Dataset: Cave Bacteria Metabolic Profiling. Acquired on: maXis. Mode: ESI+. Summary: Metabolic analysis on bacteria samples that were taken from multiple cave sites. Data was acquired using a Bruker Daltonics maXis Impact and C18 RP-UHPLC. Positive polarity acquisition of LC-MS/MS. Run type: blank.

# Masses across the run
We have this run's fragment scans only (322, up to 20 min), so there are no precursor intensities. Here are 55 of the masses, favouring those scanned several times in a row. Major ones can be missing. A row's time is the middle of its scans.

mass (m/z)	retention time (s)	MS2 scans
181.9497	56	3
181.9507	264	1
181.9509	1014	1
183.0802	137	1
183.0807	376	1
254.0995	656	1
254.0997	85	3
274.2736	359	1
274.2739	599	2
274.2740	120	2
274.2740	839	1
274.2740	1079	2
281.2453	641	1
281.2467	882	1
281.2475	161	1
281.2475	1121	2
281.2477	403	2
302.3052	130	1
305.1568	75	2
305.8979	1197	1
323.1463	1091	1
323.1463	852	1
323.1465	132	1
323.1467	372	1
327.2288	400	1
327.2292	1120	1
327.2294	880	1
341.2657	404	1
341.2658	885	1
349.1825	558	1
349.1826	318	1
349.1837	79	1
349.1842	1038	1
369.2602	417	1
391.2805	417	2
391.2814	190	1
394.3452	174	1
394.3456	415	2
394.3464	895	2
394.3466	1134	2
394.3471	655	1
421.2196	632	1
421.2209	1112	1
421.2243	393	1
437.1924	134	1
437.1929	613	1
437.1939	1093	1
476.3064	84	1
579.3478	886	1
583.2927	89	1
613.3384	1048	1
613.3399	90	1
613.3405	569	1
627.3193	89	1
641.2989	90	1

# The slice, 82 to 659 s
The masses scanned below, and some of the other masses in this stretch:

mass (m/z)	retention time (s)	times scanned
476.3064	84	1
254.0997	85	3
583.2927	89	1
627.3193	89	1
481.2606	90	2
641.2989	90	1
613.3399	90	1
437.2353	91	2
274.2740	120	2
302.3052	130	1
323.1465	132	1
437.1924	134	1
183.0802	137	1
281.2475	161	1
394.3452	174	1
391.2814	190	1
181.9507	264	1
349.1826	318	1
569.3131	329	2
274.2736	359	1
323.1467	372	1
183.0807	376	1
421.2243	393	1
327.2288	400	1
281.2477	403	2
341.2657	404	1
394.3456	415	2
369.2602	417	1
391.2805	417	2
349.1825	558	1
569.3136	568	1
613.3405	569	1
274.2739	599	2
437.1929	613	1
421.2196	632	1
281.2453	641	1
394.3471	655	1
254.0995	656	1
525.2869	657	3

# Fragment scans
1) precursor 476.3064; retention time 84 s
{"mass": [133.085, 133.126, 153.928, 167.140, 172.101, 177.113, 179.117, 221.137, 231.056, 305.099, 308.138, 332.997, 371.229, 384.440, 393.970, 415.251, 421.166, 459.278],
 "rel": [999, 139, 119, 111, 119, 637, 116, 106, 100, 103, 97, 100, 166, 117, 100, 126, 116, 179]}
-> [M+NH4]+ of C20H42O11; best candidate, uncertain: decaethylene glycol, OCCOCCOCCOCCOCCOCCOCCOCCOCCOCCO.
Fragment ions:
  133.085: C6H13O3+
  177.113: C8H17O4+
  221.137: C10H21O5+
  371.229: C16H35O9+ (loss of C4H11NO2)
  415.251: C18H39O10+ (loss of C2H7NO)
  459.278: C20H43O11+ (loss of NH3)
Structure candidates for C20H42O11 [M+NH4]+, most likely first:
  decaethylene glycol, OCCOCCOCCOCCOCCOCCOCCOCCOCCOCCO, p=0.52
  other, p=0.48

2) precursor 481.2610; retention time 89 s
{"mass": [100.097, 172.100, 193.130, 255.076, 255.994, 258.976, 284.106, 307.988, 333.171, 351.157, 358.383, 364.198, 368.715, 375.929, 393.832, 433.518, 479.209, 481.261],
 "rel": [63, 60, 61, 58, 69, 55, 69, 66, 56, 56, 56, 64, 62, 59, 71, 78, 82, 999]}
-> Tentative composition C20H42NaO11+. Another ion of the same compound would help confirm this.

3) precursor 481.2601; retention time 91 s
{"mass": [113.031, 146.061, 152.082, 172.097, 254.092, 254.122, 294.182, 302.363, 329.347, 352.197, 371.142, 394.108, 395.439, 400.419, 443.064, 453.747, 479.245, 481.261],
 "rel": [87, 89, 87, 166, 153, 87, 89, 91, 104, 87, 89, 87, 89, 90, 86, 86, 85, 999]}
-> Tentative composition C20H42NaO11+. Another ion of the same compound would help confirm this.

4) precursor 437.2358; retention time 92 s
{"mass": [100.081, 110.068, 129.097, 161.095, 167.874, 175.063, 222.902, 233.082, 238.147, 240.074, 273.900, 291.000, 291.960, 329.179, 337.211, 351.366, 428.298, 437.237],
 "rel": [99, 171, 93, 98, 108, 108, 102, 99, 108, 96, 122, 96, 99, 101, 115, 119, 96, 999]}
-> Tentative composition C18H38NaO10+. Another ion of the same compound would help confirm this.

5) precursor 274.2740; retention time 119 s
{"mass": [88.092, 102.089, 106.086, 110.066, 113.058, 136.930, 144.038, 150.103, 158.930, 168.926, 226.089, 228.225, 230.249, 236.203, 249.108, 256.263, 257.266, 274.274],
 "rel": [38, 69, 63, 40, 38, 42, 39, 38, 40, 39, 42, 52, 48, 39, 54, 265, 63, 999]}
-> Tentative composition C16H36NO2+.

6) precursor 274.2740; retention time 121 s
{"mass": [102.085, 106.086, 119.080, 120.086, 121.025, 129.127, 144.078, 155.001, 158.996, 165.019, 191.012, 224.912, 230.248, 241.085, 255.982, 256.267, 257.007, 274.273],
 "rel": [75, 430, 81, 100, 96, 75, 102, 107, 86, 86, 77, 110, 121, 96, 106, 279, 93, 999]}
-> Tentative composition C16H36NO2+.

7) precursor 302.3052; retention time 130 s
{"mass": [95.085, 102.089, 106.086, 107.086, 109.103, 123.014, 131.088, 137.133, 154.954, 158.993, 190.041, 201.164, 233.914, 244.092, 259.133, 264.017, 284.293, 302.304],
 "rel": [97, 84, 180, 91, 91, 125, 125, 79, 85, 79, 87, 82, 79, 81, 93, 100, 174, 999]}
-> Tentative composition C18H40NO2+.

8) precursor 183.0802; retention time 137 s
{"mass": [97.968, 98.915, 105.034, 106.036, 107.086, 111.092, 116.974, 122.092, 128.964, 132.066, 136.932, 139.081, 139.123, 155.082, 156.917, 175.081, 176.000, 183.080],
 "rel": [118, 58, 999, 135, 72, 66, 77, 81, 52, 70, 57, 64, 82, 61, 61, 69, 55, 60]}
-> [M+H]+ of C13H10O; best candidate, uncertain: Benzophenone, O=C(c1ccccc1)c1ccccc1.
Fragment ions:
  105.034: C7H5O+ (loss of C6H6)
  183.080: C13H11O+ precursor
Structure candidates for C13H10O [M+H]+, most likely first:
  Benzophenone, O=C(c1ccccc1)c1ccccc1, p=0.57
  Atractylodin, CC=CC#CC#CC=Cc1ccco1, p=0.08
  Carlina oxide, C(#Cc1ccco1)Cc1ccccc1, p=0.06
  other, p=0.29

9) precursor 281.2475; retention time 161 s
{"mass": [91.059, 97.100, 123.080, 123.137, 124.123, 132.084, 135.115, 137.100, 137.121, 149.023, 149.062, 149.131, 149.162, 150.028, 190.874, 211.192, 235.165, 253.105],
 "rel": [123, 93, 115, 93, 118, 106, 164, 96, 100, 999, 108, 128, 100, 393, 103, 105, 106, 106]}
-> Tentative composition C18H33O2+. Another ion of the same compound would help confirm this. Some main peaks are unassigned, so the spectrum may be mixed.

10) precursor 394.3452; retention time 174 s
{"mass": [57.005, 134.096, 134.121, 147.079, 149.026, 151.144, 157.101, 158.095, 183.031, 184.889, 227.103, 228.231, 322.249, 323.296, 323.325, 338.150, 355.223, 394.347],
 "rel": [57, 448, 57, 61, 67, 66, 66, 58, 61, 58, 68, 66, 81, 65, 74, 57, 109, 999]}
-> Likely DODPA, CC(C)(C)CC(C)(C)c1ccc(Nc2ccc(C(C)(C)CC(C)(C)C)cc2)cc1 (C28H43N, [M+H]+).

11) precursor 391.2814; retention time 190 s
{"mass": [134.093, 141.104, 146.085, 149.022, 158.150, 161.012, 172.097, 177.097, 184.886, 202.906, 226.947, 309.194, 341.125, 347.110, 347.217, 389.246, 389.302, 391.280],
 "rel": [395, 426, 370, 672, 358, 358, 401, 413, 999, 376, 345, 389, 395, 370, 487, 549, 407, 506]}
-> Tentative composition C24H39O4+. A better scan would help confirm this. Some main peaks are unassigned, so the spectrum may be mixed.

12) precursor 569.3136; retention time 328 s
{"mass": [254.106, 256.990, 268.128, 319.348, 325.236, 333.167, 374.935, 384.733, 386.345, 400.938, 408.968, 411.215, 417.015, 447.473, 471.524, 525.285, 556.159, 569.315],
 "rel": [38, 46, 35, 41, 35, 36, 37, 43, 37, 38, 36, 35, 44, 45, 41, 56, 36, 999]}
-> Tentative composition C24H50NaO13+. Another ion of the same compound would help confirm this.

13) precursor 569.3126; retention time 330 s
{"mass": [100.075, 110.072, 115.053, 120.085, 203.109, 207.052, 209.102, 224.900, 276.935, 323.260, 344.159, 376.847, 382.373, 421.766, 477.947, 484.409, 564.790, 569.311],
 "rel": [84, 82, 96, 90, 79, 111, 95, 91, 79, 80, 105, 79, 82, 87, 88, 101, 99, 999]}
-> Tentative composition C24H50NaO13+. Another ion of the same compound would help confirm this.

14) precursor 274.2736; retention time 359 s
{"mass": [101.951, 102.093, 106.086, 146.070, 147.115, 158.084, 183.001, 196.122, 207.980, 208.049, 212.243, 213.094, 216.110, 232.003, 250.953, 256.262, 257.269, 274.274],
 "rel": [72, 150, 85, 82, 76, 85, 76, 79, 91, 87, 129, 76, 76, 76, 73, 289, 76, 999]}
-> Tentative composition C16H36NO2+.

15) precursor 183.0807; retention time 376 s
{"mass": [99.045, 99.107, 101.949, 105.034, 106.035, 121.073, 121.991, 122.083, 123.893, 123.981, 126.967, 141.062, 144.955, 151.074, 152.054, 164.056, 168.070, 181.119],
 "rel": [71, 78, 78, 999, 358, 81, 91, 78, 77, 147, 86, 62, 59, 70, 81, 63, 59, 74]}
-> [M+H]+ of C13H10O; best candidate, uncertain: Benzophenone, O=C(c1ccccc1)c1ccccc1.
Fragment ions:
  105.034: C7H5O+ (loss of C6H6)
Structure candidates for C13H10O [M+H]+, most likely first:
  Benzophenone, O=C(c1ccccc1)c1ccccc1, p=0.57
  other, p=0.43

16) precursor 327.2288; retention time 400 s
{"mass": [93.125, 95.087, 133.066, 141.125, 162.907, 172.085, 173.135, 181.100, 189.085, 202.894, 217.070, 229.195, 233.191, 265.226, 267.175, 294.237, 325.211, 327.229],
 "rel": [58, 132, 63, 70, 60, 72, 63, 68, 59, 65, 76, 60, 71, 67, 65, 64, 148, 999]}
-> Composition C20H32NaO2+; not identified further. Another ion of the same compound would help confirm this.

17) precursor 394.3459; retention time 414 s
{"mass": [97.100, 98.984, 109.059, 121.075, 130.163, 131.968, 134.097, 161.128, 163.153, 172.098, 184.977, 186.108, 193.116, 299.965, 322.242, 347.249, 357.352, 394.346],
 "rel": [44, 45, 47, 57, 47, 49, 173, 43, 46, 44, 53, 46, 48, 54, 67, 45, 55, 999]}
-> Tentative composition C28H44N+. A better scan would help confirm this.

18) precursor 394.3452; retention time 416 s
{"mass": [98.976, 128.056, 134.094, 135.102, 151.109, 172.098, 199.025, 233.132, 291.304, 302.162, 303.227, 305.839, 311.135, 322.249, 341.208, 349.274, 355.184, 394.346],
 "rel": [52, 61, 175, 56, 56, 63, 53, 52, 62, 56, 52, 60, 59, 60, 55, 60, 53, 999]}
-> Tentative composition C28H44N+. A better scan would help confirm this.

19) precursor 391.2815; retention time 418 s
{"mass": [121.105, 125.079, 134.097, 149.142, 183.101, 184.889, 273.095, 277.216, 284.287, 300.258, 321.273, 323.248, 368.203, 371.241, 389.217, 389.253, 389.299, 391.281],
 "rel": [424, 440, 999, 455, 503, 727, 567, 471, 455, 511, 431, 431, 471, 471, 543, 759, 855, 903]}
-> Tentative composition C24H39O4+. A better scan would help confirm this. Some main peaks are unassigned, so the spectrum may be mixed.

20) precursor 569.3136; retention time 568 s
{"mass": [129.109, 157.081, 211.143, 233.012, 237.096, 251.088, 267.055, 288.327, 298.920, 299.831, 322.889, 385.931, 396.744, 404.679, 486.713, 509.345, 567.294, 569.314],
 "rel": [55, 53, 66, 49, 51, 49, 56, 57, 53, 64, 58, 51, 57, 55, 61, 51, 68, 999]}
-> Tentative composition C24H50NaO13+. Another ion of the same compound would help confirm this.

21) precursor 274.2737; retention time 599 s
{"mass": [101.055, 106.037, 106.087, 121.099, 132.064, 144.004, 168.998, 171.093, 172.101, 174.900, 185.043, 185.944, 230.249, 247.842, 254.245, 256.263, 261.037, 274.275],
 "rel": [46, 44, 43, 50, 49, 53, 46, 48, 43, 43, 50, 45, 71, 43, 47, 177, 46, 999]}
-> Tentative composition C16H36NO2+.

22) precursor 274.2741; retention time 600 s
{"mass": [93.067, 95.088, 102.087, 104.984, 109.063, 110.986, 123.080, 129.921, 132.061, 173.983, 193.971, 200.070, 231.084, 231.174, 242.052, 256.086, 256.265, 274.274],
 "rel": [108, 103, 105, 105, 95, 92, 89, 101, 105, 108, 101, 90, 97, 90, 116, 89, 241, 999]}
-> Tentative composition C16H36NO2+.

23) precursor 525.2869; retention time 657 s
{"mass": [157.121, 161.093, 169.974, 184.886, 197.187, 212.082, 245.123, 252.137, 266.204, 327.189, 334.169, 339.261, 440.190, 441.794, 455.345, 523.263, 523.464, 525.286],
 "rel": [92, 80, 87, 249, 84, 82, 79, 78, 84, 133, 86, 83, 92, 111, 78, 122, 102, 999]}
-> Unassigned.

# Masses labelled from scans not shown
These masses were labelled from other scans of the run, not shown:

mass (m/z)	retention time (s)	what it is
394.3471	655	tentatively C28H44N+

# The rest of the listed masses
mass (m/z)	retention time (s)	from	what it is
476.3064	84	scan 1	tentatively decaethylene glycol, C20H42O11 [M+NH4]+, usually a lab contaminant
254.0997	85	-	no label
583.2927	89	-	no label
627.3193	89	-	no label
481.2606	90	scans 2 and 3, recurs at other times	tentatively C20H42NaO11+ (perhaps background, or a peak's tail)
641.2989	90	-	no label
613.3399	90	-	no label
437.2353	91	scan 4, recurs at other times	tentatively C18H38NaO10+ (perhaps background, or a peak's tail)
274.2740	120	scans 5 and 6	tentatively C16H36NO2+
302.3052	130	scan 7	tentatively C18H40NO2+
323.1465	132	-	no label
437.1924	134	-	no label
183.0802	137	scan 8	tentatively Benzophenone, C13H10O [M+H]+, usually a lab contaminant
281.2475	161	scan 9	tentatively C18H33O2+ (the spectrum may be mixed)
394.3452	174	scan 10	likely DODPA, C28H43N [M+H]+, usually a lab contaminant
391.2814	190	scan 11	tentatively C24H39O4+ (the spectrum may be mixed)
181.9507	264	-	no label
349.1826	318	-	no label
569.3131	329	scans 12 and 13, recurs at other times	tentatively C24H50NaO13+ (perhaps background, or a peak's tail)
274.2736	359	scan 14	tentatively C16H36NO2+
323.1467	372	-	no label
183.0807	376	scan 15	tentatively Benzophenone, C13H10O [M+H]+, usually a lab contaminant
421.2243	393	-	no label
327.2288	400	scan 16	probably C20H32NaO2+
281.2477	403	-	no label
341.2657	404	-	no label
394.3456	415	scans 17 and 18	tentatively C28H44N+
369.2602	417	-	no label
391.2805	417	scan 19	tentatively C24H39O4+ (the spectrum may be mixed)
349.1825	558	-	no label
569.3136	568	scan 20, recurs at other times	tentatively C24H50NaO13+ (perhaps background, or a peak's tail)
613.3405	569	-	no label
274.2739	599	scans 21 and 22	tentatively C16H36NO2+
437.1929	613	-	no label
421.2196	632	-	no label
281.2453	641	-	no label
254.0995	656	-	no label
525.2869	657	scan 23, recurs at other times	no label (perhaps background, or a peak's tail)